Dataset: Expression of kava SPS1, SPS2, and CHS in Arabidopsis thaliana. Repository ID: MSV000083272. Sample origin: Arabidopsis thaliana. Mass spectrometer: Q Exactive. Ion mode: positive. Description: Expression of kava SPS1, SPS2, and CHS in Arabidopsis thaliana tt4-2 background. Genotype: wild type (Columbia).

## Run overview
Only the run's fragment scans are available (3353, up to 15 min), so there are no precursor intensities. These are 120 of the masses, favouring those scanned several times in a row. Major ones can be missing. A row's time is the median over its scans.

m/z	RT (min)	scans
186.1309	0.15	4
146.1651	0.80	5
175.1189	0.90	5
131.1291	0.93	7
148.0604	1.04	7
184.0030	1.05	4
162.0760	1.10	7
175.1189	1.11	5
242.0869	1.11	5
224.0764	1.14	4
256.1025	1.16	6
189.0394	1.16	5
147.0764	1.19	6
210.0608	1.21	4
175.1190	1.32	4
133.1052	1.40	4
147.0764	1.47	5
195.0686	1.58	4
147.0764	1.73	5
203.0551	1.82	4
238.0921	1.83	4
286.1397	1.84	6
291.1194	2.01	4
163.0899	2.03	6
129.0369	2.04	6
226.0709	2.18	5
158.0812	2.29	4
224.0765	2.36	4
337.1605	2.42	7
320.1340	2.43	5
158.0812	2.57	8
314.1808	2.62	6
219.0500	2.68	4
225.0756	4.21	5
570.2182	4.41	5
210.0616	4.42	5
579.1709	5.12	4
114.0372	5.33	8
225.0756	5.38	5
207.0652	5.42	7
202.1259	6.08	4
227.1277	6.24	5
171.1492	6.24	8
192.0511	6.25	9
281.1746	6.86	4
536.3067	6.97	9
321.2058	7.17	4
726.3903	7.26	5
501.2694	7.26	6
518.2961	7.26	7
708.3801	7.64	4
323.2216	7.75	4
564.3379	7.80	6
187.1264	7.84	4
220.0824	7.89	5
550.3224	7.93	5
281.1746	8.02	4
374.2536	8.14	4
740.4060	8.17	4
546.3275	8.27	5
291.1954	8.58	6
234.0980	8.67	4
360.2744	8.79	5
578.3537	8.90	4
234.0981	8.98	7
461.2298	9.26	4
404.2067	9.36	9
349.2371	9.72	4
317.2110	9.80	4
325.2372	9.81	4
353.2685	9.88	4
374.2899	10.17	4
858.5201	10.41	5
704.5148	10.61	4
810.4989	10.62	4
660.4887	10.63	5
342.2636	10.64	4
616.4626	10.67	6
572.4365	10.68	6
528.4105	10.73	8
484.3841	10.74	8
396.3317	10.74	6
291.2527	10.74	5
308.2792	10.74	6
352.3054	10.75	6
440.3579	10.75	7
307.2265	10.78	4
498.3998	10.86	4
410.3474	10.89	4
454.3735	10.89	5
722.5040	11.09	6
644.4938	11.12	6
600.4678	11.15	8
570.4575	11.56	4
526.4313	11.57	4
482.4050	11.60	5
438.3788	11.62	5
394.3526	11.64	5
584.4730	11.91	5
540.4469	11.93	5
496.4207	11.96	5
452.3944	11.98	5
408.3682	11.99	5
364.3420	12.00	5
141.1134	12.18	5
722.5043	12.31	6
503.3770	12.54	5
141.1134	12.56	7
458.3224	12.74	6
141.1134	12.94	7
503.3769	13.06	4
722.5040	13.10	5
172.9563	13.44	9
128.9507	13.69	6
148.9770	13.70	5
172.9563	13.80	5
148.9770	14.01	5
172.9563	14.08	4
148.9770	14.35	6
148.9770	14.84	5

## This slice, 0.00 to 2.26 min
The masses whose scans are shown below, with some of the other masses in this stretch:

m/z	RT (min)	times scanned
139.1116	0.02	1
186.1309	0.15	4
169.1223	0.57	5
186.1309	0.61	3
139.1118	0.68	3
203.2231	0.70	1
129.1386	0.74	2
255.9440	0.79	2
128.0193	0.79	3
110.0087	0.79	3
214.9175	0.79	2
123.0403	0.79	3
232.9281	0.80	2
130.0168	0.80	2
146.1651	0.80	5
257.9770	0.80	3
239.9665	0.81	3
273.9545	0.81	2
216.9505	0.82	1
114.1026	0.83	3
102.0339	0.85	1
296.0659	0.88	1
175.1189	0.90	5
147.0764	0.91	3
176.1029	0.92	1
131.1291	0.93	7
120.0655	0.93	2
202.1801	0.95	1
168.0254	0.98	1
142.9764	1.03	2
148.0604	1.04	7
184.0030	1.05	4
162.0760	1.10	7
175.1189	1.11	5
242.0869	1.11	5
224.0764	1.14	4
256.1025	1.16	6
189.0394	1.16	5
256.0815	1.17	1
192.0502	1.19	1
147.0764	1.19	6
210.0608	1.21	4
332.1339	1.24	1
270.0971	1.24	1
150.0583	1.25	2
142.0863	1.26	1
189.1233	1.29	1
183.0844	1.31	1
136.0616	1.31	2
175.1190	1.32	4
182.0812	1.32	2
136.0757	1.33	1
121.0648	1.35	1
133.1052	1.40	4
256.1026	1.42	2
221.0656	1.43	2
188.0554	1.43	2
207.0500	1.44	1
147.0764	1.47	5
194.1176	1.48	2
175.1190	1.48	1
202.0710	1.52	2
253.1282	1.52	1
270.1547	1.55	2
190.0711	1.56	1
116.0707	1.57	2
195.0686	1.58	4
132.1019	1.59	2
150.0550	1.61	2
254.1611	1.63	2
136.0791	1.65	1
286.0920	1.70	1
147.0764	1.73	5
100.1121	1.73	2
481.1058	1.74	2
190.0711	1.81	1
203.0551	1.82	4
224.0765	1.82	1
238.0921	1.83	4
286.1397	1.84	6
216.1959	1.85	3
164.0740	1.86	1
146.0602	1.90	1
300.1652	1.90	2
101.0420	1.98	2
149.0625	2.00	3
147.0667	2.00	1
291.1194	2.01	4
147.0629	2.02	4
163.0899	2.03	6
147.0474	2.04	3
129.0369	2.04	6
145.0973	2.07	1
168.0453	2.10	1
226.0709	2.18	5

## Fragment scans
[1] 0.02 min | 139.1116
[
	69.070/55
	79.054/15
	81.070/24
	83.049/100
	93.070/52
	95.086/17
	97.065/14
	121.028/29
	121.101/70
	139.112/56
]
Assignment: Composition C9H15O+; not identified further.
Peak formulas, by exact mass:
  69.070: C5H9+ (loss of C4H6O)
  79.054: C6H7+ (loss of C3H8O)
  81.070: C6H9+ (loss of C3H6O)
  83.049: C5H7O+ (loss of C4H8)
  93.070: C7H9+ (loss of C2H6O)
  95.086: C7H11+ (loss of C2H4O)
  97.065: C6H9O+ (loss of C3H6)
  121.101: C9H13+ (loss of H2O)
  139.112: C9H15O+ precursor

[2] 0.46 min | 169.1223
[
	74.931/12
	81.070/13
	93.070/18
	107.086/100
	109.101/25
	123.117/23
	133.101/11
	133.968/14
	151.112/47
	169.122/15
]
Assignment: Ion C10H17O2+, likely [M+H]+ of C10H16O2; structure open.
Peak formulas, by exact mass:
  81.070: C6H9+ (loss of C4H8O2)
  93.070: C7H9+ (loss of C3H8O2)
  107.086: C8H11+ (loss of C2H6O2)
  109.101: C8H13+ (loss of C2H4O2)
  123.117: C9H15+ (loss of CH2O2)
  133.101: C10H13+ (loss of 2 H2O)
  151.112: C10H15O+ (loss of H2O)
  169.122: C10H17O2+ precursor

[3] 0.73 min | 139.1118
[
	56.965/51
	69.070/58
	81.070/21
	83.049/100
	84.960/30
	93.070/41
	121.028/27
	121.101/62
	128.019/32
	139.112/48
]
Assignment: Composition C9H15O+; not identified further.
Peak formulas, by exact mass:
  69.070: C5H9+ (loss of C4H6O)
  81.070: C6H9+ (loss of C3H6O)
  83.049: C5H7O+ (loss of C4H8)
  93.070: C7H9+ (loss of C2H6O)
  121.101: C9H13+ (loss of H2O)
  139.112: C9H15O+ precursor
Ranked candidates for C9H14O [M+H]+:
  Trans,cis-2,6-Nonadienal, CCC=CCCC=CC=O 16%
  7-methyloct-6-en-1-yn-3-ol, C#CC(O)CCC=C(C)C 5%
  CC(C)C1C=CC(=O)CC1 5%
  other 74%

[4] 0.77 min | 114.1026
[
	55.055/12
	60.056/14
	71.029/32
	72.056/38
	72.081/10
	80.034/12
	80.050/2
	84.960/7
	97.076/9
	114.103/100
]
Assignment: Ion C5H12N3+, likely [M+H]+ of C5H11N3; structure open.
Peak formulas, by exact mass:
  55.055: C4H7+ (loss of CH5N3)
  72.081: C4H10N+ (loss of CH2N2)
  97.076: C5H9N2+ (loss of NH3)
  114.103: C5H12N3+ precursor
Ranked candidates for C5H11N3 [M+H]+:
  2-but-3-enylguanidine, C=CCCN=C(N)N 42%
  other 58%

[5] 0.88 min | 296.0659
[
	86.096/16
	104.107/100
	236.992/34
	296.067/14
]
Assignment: [M+K]+ of C8H20NO6P: Glycero-3-phosphocholine, C[N+](C)(C)CCOP(=O)([O-])OCC(O)CO. Class: Glycerophospholipids.
Peak formulas, by exact mass:
  86.096: C5H12N+
  104.107: C5H14NO+ choline
  236.992: C5H11KO6P+ from *CCOP(=O)([O-])OCC(O)CO
  296.067: C8H20KNO6P+ precursor
Ranked candidates for C8H20NO6P [M+K]+:
  Glycero-3-phosphocholine, C[N+](C)(C)CCOP(=O)([O-])OCC(O)CO 95%
  other 5%

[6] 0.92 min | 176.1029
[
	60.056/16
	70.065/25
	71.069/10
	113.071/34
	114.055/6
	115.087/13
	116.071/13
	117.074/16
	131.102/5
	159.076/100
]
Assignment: C6H13N3O3, seen as [M+H]+. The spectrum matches Citrulline, NC(=O)NCCCC(N)C(=O)O (MSI level 2). Belongs to Organic acids and derivatives > Carboxylic acids and derivatives.
Peak formulas, by exact mass:
  70.065: C4H8N+
  113.071: C5H9N2O+ (loss of CH5NO2)
  114.055: C5H8NO2+ (loss of CH6N2O)
  115.087: C5H11N2O+ (loss of CH3NO2)
  116.071: C5H10NO2+ from *CCCC(N)C(=O)O
  159.076: C6H11N2O3+ (loss of NH3)

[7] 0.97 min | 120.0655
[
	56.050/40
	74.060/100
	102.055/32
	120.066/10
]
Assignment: Ion C4H10NO3+, likely [M+H]+ of C4H9NO3; structure open. Class: Carboxylic acids and derivatives.
Peak formulas, by exact mass:
  56.050: C3H6N+ (loss of CH2O2 + H2O)
  74.060: C3H8NO+ (loss of CH2O2)
  102.055: C4H8NO2+ (loss of H2O)
  120.066: C4H10NO3+ precursor
Ranked candidates for C4H9NO3 [M+H]+:
  threonine, CC(O)C(N)C(=O)O 16%
  other 84%

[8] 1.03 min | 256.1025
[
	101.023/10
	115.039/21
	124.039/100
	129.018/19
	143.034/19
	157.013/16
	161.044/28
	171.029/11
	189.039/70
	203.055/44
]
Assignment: Composition C8H18NO8+; not identified further.
Peak formulas, by exact mass:
  101.023: C4H5O3+
  115.039: C5H7O3+
  129.018: C5H5O4+
  143.034: C6H7O4+
  157.013: C6H5O5+
  161.044: C6H9O5+
  171.029: C7H7O5+
  189.039: C7H9O6+
  203.055: C8H11O6+ (loss of 2 H2O + NH3)

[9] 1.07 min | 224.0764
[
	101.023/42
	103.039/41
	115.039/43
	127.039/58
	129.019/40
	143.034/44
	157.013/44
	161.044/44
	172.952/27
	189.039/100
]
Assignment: Ion C7H14NO7+, likely [M+NH4]+ of C7H10O7; structure open.
Peak formulas, by exact mass:
  101.023: C4H5O3+
  103.039: C4H7O3+
  115.039: C5H7O3+
  127.039: C6H7O3+
  129.019: C5H5O4+
  143.034: C6H7O4+
  157.013: C6H5O5+
  161.044: C6H9O5+ (loss of CH5NO2)
  189.039: C7H9O6+ (loss of H2O + NH3)

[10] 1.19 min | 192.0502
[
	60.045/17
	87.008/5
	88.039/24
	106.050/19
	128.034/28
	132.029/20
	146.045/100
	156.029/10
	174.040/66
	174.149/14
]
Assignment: Ion C6H10NO6+, likely [M+H]+ of C6H9NO6; structure open. Class: Carboxylic acids and derivatives.
Peak formulas, by exact mass:
  60.045: C2H6NO+
  87.008: C3H3O3+
  88.039: C3H6NO2+
  106.050: C3H8NO3+ (loss of C3H2O3)
  128.034: C5H6NO3+ (loss of CH2O2 + H2O)
  132.029: C4H6NO4+ (loss of C2H4O2)
  146.045: C5H8NO4+ (loss of CH2O2)
  156.029: C6H6NO4+ (loss of 2 H2O)
  174.040: C6H8NO5+ (loss of H2O)
Ranked candidates for C6H9NO6 [M+H]+:
  2-amino-3-(2-carboxyacetyl)oxypropanoic acid, NC(COC(=O)CC(=O)O)C(=O)O 8%
  O=C(O)CC(=O)NC(CO)C(=O)O (in silico) 5%
  other 87%

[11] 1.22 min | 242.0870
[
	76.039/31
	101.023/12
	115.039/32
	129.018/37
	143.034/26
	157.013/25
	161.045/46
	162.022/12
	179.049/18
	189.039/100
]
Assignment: Composition C7H16NO8+; not identified further.
Peak formulas, by exact mass:
  101.023: C4H5O3+
  115.039: C5H7O3+
  129.018: C5H5O4+
  143.034: C6H7O4+
  157.013: C6H5O5+
  161.045: C6H9O5+
  189.039: C7H9O6+ (loss of 2 H2O + NH3)

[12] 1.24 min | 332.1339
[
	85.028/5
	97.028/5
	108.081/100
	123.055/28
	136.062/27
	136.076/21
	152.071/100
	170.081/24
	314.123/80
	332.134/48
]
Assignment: Composition C14H22NO8+; not identified further. Class: Pyridines and derivatives.
Peak formulas, by exact mass:
  85.028: C4H5O2+
  97.028: C5H5O2+
  108.081: C7H10N+
  136.076: C8H10NO+
  152.071: C8H10NO2+
  170.081: C8H12NO3+
  314.123: C14H20NO7+ (loss of H2O)
  332.134: C14H22NO8+ precursor

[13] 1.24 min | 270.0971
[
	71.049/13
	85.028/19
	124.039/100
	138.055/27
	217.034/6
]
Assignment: Composition C12H16NO6+; not identified further.
Peak formulas, by exact mass:
  71.049: C4H7O+
  85.028: C4H5O2+
  124.039: C6H6NO2+
  138.055: C7H8NO2+

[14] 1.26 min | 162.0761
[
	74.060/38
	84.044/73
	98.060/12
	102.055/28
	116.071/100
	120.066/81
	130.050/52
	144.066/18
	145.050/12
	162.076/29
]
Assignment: Ion C6H12NO4+, likely [M+H]+ of C6H11NO4; structure open. Class: Carboxylic acids and derivatives.
Peak formulas, by exact mass:
  74.060: C3H8NO+ (loss of C3H4O3)
  84.044: C4H6NO+ (loss of C2H6O3)
  98.060: C5H8NO+ (loss of CH2O2 + H2O)
  102.055: C4H8NO2+ (loss of C2H4O2)
  116.071: C5H10NO2+ (loss of CH2O2)
  120.066: C4H10NO3+ (loss of C2H2O)
  130.050: C5H8NO3+ (loss of CH4O)
  144.066: C6H10NO3+ (loss of H2O)
  145.050: C6H9O4+ (loss of NH3)
  162.076: C6H12NO4+ precursor
Ranked candidates for C6H11NO4 [M+H]+:
  Glutamic acid gamma methyl ester, COC(=O)CCC(N)C(=O)O 7%
  N-acetyl-threonine, CC(=O)NC(C(=O)O)C(C)O 5%
  O-acetyl-threonine, CC(=O)OC(C)C(N)C(=O)O 5%
  other 83%

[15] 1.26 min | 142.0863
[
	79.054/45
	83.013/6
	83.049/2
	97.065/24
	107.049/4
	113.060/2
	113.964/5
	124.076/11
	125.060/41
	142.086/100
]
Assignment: Composition C7H12NO2+; not identified further.
Peak formulas, by exact mass:
  79.054: C6H7+ (loss of CH5NO2)
  83.013: C4H3O2+ (loss of C3H9N)
  83.049: C5H7O+ (loss of C2H5NO)
  97.065: C6H9O+ (loss of CH3NO)
  107.049: C7H7O+ (loss of H2O + NH3)
  113.060: C6H9O2+ (loss of CH3N)
  124.076: C7H10NO+ (loss of H2O)
  125.060: C7H9O2+ (loss of NH3)
  142.086: C7H12NO2+ precursor

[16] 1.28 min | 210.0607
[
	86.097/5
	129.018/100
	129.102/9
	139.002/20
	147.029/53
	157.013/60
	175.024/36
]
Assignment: [M+NH4]+ of Citric acid (C6H8O7); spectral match. C(O)(CC(=O)O)(CC(=O)O)C(=O)O. Belongs to Organic acids and derivatives > Carboxylic acids and derivatives.
Peak formulas, by exact mass:
  129.018: C5H5O4+
  147.029: C5H7O5+ (loss of CH5NO2)
  157.013: C6H5O5+ (loss of 2 H2O + NH3)
  175.024: C6H7O6+ (loss of H2O + NH3)

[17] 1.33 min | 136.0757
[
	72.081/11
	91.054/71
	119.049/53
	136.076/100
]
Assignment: Composition C8H10NO+; not identified further. May be an in-source fragment.
Peak formulas, by exact mass:
  91.054: C7H7+ (loss of CH3NO)
  119.049: C8H7O+ (loss of NH3)
  136.076: C8H10NO+ precursor

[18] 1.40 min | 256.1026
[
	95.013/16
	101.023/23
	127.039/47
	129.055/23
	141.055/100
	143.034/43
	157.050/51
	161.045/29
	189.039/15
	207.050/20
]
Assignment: Ion C8H18NO8+, likely [M+NH4]+ of C8H14O8; structure open.
Peak formulas, by exact mass:
  95.013: C5H3O2+
  101.023: C4H5O3+
  127.039: C6H7O3+
  129.055: C6H9O3+
  141.055: C7H9O3+
  143.034: C6H7O4+
  157.050: C7H9O4+
  161.045: C6H9O5+
  189.039: C7H9O6+
  207.050: C7H11O7+

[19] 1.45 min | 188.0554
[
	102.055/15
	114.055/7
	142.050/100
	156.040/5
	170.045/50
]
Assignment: Composition C7H10NO5+; not identified further. Class: Carboxylic acids and derivatives.
Peak formulas, by exact mass:
  102.055: C4H8NO2+ (loss of C3H2O3)
  114.055: C5H8NO2+ (loss of C2H2O3)
  142.050: C6H8NO3+ (loss of CH2O2)
  170.045: C7H8NO4+ (loss of H2O)
Ranked candidates for C7H9NO5 [M+H]+:
  Macpca, O=C(O)CC(=O)NC1(C(=O)O)CC1 25%
  other 75%

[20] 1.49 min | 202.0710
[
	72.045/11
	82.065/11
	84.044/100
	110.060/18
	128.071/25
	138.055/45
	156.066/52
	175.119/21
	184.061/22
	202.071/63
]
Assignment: Composition C8H12NO5+; not identified further. Class: Carboxylic acids and derivatives.
Peak formulas, by exact mass:
  72.045: C3H6NO+
  82.065: C5H8N+
  84.044: C4H6NO+
  110.060: C6H8NO+ (loss of C2H4O4)
  128.071: C6H10NO2+ (loss of C2H2O3)
  138.055: C7H8NO2+ (loss of CH2O2 + H2O)
  156.066: C7H10NO3+ (loss of CH2O2)
  184.061: C8H10NO4+ (loss of H2O)
  202.071: C8H12NO5+ precursor

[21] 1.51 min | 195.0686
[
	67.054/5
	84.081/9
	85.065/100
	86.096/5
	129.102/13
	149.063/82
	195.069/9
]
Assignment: C7H15O4S+ fits the precursor's mass; [M+H]+ of C7H14O4S. Structure not assigned.
Peak formulas, by exact mass:
  67.054: C5H7+
  85.065: C5H9O+
  149.063: C6H13O2S+ (loss of CH2O2)
  195.069: C7H15O4S+ precursor

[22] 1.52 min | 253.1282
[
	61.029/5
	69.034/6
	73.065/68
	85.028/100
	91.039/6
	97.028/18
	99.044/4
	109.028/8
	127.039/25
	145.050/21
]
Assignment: Ion C10H21O7+, likely [M+H]+ of C10H20O7; structure open.
Peak formulas, by exact mass:
  61.029: C2H5O2+
  69.034: C4H5O+
  73.065: C4H9O+
  85.028: C4H5O2+
  91.039: C3H7O3+
  97.028: C5H5O2+
  99.044: C5H7O2+
  109.028: C6H5O2+
  127.039: C6H7O3+

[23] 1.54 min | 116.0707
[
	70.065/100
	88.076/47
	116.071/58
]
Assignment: Composition C5H10NO2+; not identified further. May be an in-source fragment.
Peak formulas, by exact mass:
  70.065: C4H8N+ (loss of CH2O2)
  88.076: C4H10NO+ (loss of CO)
  116.071: C5H10NO2+ precursor

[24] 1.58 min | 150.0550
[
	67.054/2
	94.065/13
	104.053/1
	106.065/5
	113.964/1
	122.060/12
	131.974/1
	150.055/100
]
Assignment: Composition C8H8NO2+; not identified further. Class: Pyridines and derivatives.
Peak formulas, by exact mass:
  67.054: C5H7+ (loss of C3HNO2)
  94.065: C6H8N+ (loss of C2O2)
  106.065: C7H8N+ (loss of CO2)
  122.060: C7H8NO+ (loss of CO)
  150.055: C8H8NO2+ precursor

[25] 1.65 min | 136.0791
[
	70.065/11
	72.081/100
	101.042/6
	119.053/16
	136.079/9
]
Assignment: Composition C5H14NOS+; not identified further.
Peak formulas, by exact mass:
  70.065: C4H8N+
  72.081: C4H10N+ (loss of CH4OS)
  101.042: C5H9S+ (loss of H2O + NH3)
  119.053: C5H11OS+ (loss of NH3)
  136.079: C5H14NOS+ precursor

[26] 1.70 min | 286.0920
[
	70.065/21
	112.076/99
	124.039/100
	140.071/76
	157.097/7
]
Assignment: Composition C12H16NO7+; not identified further.
Peak formulas, by exact mass:
  70.065: C4H8N+
  112.076: C6H10NO+
  124.039: C6H6NO2+
  140.071: C7H10NO2+

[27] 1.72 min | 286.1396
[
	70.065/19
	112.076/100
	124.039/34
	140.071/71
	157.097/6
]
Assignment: Ion C12H20N3O5+, likely [M+H]+ of C12H19N3O5; structure open. Class: Carboxylic acids and derivatives.
Peak formulas, by exact mass:
  70.065: C4H8N+
  112.076: C6H10NO+
  124.039: C6H6NO2+
  140.071: C7H10NO2+
  157.097: C7H13N2O2+
Ranked candidates for C12H19N3O5 [M+H]+:
  CC(=O)N1CCCC1C(=O)NC(CCC(N)=O)C(=O)O (in silico) 15%
  other 85%

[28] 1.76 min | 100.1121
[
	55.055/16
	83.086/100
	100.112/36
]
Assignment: Composition C6H14N+; not identified further. Class: Organonitrogen compounds.
Peak formulas, by exact mass:
  55.055: C4H7+ (loss of C2H7N)
  83.086: C6H11+ (loss of NH3)
  100.112: C6H14N+ precursor

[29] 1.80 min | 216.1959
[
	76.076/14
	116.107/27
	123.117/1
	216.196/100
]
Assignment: Composition C12H26NO2+; not identified further.
Peak formulas, by exact mass:
  76.076: C3H10NO+
  116.107: C6H14NO+
  123.117: C9H15+
  216.196: C12H26NO2+ precursor

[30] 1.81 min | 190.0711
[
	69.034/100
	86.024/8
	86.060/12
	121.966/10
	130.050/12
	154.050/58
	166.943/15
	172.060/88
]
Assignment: Ion C7H12NO5+, likely [M+H]+ of C7H11NO5; structure open.
Peak formulas, by exact mass:
  69.034: C4H5O+
  86.024: C3H4NO2+
  86.060: C4H8NO+
  130.050: C5H8NO3+ (loss of C2H4O2)
  154.050: C7H8NO3+ (loss of 2 H2O)
  172.060: C7H10NO4+ (loss of H2O)
Ranked candidates for C7H11NO5 [M+H]+:
  CC(CNC(=O)CC(=O)O)C(=O)O (in silico) 18%
  CC(CC(=O)O)NC(=O)CC(=O)O (in silico) 3%
  other 79%

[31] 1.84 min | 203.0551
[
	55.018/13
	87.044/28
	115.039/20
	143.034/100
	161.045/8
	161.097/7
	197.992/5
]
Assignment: Composition C8H11O6+; not identified further.
Peak formulas, by exact mass:
  55.018: C3H3O+
  87.044: C4H7O2+
  115.039: C5H7O3+ (loss of C3H4O3)
  143.034: C6H7O4+ (loss of C2H4O2)
  161.045: C6H9O5+ (loss of C2H2O)

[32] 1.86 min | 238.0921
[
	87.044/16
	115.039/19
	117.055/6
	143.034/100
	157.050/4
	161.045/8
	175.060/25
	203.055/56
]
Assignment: Ion C8H16NO7+, likely [M+NH4]+ of C8H12O7; structure open.
Peak formulas, by exact mass:
  87.044: C4H7O2+
  115.039: C5H7O3+
  117.055: C5H9O3+
  143.034: C6H7O4+
  157.050: C7H9O4+
  161.045: C6H9O5+ (loss of C2H7NO2)
  175.060: C7H11O5+ (loss of CH5NO2)
  203.055: C8H11O6+ (loss of H2O + NH3)
Ranked candidates for C8H12O7 [M+NH4]+:
  dimethyl (2R)-2-(formyloxymethyl)-2-hydroxybutanedioate, COC(=O)CC(O)(COC=O)C(=O)OC 7%
  dimethyl citrate, COC(=O)CC(O)(CC(=O)O)C(=O)OC 6%
  other 87%

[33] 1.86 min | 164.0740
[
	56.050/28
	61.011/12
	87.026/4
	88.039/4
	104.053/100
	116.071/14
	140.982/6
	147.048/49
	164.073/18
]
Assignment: Composition C6H14NO2S+; not identified further. Class: Carboxylic acids and derivatives.
Peak formulas, by exact mass:
  56.050: C3H6N+
  61.011: C2H5S+
  87.026: C4H7S+ (loss of C2H7NO2)
  88.039: C3H6NO2+ (loss of C3H8S)
  104.053: C4H10NS+ (loss of C2H4O2)
  116.071: C5H10NO2+ (loss of CH4S)
  147.048: C6H11O2S+ (loss of NH3)
  164.073: C6H14NO2S+ precursor

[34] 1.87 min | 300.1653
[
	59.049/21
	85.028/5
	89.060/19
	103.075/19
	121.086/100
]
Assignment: Composition C11H26NO8+; not identified further.
Peak formulas, by exact mass:
  59.049: C3H7O+
  85.028: C4H5O2+
  89.060: C4H9O2+
  103.075: C5H11O2+
  121.086: C5H13O3+

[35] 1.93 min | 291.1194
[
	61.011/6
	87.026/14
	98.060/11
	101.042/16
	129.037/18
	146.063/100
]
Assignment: Composition C12H23N2O2S2+; not identified further.
Peak formulas, by exact mass:
  61.011: C2H5S+
  87.026: C4H7S+
  98.060: C5H8NO+
  101.042: C5H9S+
  129.037: C6H9OS+
  146.063: C6H12NOS+

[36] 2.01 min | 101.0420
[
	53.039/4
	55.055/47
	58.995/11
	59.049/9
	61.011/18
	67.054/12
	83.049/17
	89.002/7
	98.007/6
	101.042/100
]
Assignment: Composition C5H9S+; not identified further. May be an in-source fragment.
Peak formulas, by exact mass:
  53.039: C4H5+ (loss of CH4S)
  55.055: C4H7+ (loss of CH2S)
  58.995: C2H3S+ (loss of C3H6)
  61.011: C2H5S+ (loss of C3H4)
  67.054: C5H7+ (loss of H2S)
  101.042: C5H9S+ precursor

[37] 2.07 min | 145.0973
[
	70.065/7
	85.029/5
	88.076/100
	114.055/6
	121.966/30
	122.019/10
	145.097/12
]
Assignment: Ion C6H13N2O2+, likely [M+H]+ of C6H12N2O2; structure open.
Peak formulas, by exact mass:
  70.065: C4H8N+ (loss of C2H5NO2)
  85.029: C4H5O2+ (loss of C2H8N2)
  88.076: C4H10NO+ (loss of C2H3NO)
  114.055: C5H8NO2+ (loss of CH5N)
  145.097: C6H13N2O2+ precursor
Ranked candidates for C6H12N2O2 [M+H]+:
  N-methylmorpholine-4-carboxamide, CNC(=O)N1CCOCC1 47%
  other 53%

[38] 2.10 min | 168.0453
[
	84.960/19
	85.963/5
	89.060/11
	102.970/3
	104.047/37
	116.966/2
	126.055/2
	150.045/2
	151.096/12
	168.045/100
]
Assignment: [M+Na]+ of C6H11NOS, probably 5-methylsulfinylpentyl nitrile, C[S+]([O-])CCCCC#N.
Peak formulas, by exact mass:
  104.047: C5H7NNa+ (loss of CH4OS)
  168.045: C6H11NNaOS+ precursor
Ranked candidates for C6H11NOS [M+Na]+:
  5-methylsulfinylpentyl nitrile, C[S+]([O-])CCCCC#N 74%
  other 26%

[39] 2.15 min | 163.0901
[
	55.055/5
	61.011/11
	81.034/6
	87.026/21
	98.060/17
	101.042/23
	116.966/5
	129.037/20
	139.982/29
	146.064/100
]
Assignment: Appears at about the same time as scan 38, and together they fit one molecule, C6H11NOS, as [M+Na]+ there and [M+NH4]+ here. So this ion is probably C6H15N2OS+.
Peak formulas, by exact mass:
  55.055: C4H7+
  61.011: C2H5S+
  81.034: C5H5O+
  87.026: C4H7S+ (loss of C2H8N2O)
  98.060: C5H8NO+
  101.042: C5H9S+ (loss of CH6N2O)
  146.064: C6H12NOS+ (loss of NH3)
Ranked candidates for C6H11NOS [M+NH4]+:
  5-methylsulfinylpentyl nitrile, C[S+]([O-])CCCCC#N 23%
  other 77%

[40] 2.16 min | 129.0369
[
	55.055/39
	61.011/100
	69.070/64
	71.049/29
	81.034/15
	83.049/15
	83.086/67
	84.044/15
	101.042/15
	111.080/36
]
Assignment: Composition C6H9OS+; not identified further. This ion alone may not settle the call.
Peak formulas, by exact mass:
  55.055: C4H7+ (loss of C2H2OS)
  61.011: C2H5S+ (loss of C4H4O)
  69.070: C5H9+ (loss of COS)
  71.049: C4H7O+ (loss of C2H2S)
  81.034: C5H5O+ (loss of CH4S)
  83.049: C5H7O+ (loss of CH2S)
  101.042: C5H9S+ (loss of CO)

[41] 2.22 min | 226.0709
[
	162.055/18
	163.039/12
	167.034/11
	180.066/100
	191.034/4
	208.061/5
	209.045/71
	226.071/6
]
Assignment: Ion C10H12NO5+, likely [M+H]+ of C10H11NO5; structure open. Class: Carboxylic acids and derivatives.
Peak formulas, by exact mass:
  162.055: C9H8NO2+ (loss of CH2O2 + H2O)
  163.039: C9H7O3+ (loss of CH5NO2)
  167.034: C8H7O4+ (loss of C2H5NO)
  180.066: C9H10NO3+ (loss of CH2O2)
  191.034: C10H7O4+ (loss of H2O + NH3)
  208.061: C10H10NO4+ (loss of H2O)
  209.045: C10H9O5+ (loss of NH3)
  226.071: C10H12NO5+ precursor
Ranked candidates for C10H11NO5 [M+H]+:
  3-carboxytyrosine, NC(Cc1ccc(O)c(C(=O)O)c1)C(=O)O 50%
  other 50%

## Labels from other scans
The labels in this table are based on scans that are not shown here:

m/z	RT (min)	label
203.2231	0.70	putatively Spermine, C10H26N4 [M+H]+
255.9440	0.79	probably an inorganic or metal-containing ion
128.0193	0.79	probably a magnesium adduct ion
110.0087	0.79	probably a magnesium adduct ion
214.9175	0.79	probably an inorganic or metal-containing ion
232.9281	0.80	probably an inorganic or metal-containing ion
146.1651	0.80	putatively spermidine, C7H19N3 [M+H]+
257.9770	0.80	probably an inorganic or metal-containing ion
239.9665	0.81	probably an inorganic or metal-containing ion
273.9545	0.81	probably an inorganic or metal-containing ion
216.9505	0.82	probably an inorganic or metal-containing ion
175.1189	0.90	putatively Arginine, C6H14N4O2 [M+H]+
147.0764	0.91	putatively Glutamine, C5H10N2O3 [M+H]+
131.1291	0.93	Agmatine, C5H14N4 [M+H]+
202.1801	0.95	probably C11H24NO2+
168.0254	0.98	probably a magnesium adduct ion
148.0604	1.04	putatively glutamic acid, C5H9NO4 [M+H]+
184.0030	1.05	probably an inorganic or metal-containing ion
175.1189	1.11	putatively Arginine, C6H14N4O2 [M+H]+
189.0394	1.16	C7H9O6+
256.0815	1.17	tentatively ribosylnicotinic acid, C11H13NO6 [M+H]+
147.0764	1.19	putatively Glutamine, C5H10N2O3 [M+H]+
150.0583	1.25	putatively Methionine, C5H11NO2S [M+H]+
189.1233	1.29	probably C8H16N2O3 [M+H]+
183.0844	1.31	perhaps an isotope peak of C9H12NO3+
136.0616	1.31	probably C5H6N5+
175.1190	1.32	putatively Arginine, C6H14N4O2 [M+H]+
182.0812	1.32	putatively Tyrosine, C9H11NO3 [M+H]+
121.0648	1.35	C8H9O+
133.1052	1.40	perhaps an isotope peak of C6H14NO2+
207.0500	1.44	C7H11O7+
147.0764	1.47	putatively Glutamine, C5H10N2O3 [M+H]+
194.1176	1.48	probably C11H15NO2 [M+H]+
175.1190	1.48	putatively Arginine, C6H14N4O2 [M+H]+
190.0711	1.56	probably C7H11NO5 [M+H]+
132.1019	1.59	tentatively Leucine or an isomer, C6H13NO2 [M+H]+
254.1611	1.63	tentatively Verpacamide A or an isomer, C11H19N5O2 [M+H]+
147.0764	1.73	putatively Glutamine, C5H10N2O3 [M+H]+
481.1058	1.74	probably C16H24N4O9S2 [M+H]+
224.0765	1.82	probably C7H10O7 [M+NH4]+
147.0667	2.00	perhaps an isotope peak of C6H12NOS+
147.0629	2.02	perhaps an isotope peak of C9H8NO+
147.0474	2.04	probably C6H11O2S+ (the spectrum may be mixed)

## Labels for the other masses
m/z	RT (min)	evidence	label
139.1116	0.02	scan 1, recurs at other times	C9H15O+ (perhaps background, or a peak's tail)
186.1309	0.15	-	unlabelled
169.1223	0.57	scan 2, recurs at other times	probably C10H16O2 [M+H]+ (perhaps background, or a peak's tail)
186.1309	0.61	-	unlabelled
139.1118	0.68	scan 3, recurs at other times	C9H15O+ (perhaps background, or a peak's tail)
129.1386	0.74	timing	probably [M+H-NH3]+ of the molecule that gives 146.1651 (putatively spermidine)
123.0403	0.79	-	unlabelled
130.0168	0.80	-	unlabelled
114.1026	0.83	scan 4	probably C5H11N3 [M+H]+
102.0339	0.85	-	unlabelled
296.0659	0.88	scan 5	Glycero-3-phosphocholine, C8H20NO6P [M+K]+
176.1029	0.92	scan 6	putatively Citrulline, C6H13N3O3 [M+H]+
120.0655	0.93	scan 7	probably C4H9NO3 [M+H]+
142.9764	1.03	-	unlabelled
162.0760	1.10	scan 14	probably C6H11NO4 [M+H]+
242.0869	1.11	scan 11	C7H16NO8+
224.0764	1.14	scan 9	probably C7H10O7 [M+NH4]+
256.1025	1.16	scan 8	C8H18NO8+
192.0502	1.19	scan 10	probably C6H9NO6 [M+H]+
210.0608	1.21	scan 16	putatively Citric acid, C6H8O7 [M+NH4]+
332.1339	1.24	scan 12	C14H22NO8+
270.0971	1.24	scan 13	C12H16NO6+
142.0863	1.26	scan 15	C7H12NO2+
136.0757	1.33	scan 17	C8H10NO+
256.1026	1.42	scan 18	probably C8H14O8 [M+NH4]+
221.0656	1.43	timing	probably [M+H-H2O]+ of the molecule that gives 256.1026 (C8H14O8)
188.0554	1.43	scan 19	C7H10NO5+
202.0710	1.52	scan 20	C8H12NO5+
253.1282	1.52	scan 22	probably C10H20O7 [M+H]+
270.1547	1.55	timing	probably [M+NH4]+ of the molecule that gives 253.1282 (C10H20O7)
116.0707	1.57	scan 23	C5H10NO2+
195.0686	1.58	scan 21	probably C7H14O4S [M+H]+
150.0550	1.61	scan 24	C8H8NO2+
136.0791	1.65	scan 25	C5H14NOS+
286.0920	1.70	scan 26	C12H16NO7+
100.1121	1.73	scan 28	C6H14N+
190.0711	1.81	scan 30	probably C7H11NO5 [M+H]+
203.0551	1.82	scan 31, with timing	probably [M+H-H2O]+ of the molecule that gives 238.0921 (C8H12O7)
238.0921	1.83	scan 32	probably C8H12O7 [M+NH4]+
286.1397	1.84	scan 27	probably C12H19N3O5 [M+H]+
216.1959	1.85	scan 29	C12H26NO2+
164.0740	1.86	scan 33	C6H14NO2S+
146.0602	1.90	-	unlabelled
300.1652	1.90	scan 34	C11H26NO8+
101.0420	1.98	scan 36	C5H9S+
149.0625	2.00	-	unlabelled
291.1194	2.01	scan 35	C12H23N2O2S2+
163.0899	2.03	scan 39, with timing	probably [M+NH4]+ of the molecule that gives 168.0453 (likely 5-methylsulfinylpentyl nitrile)
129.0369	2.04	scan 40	probably C6H9OS+
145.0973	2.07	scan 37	probably C6H12N2O2 [M+H]+
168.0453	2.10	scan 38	likely 5-methylsulfinylpentyl nitrile, C6H11NOS [M+Na]+
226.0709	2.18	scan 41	probably C10H11NO5 [M+H]+

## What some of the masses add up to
- At 0.80 min, 2 masses probably come from one molecule, putatively spermidine (C7H19N3): 146.1651 [M+H]+ and 129.1386 [M+H-NH3]+.
- At 1.42 min, 2 masses probably come from one molecule, C8H14O8: 256.1026 [M+NH4]+ and 221.0656 [M+H-H2O]+.
- At 1.52 min, 2 masses probably come from one molecule, C10H20O7: 253.1282 [M+H]+ and 270.1547 [M+NH4]+.
- At 1.83 min, 2 masses probably come from one molecule, C8H12O7: 238.0921 [M+NH4]+ and 203.0551 [M+H-H2O]+.
- At 2.10 min, 2 masses probably come from one molecule, likely 5-methylsulfinylpentyl nitrile (C6H11NOS): 168.0453 [M+Na]+ and 163.0899 [M+NH4]+.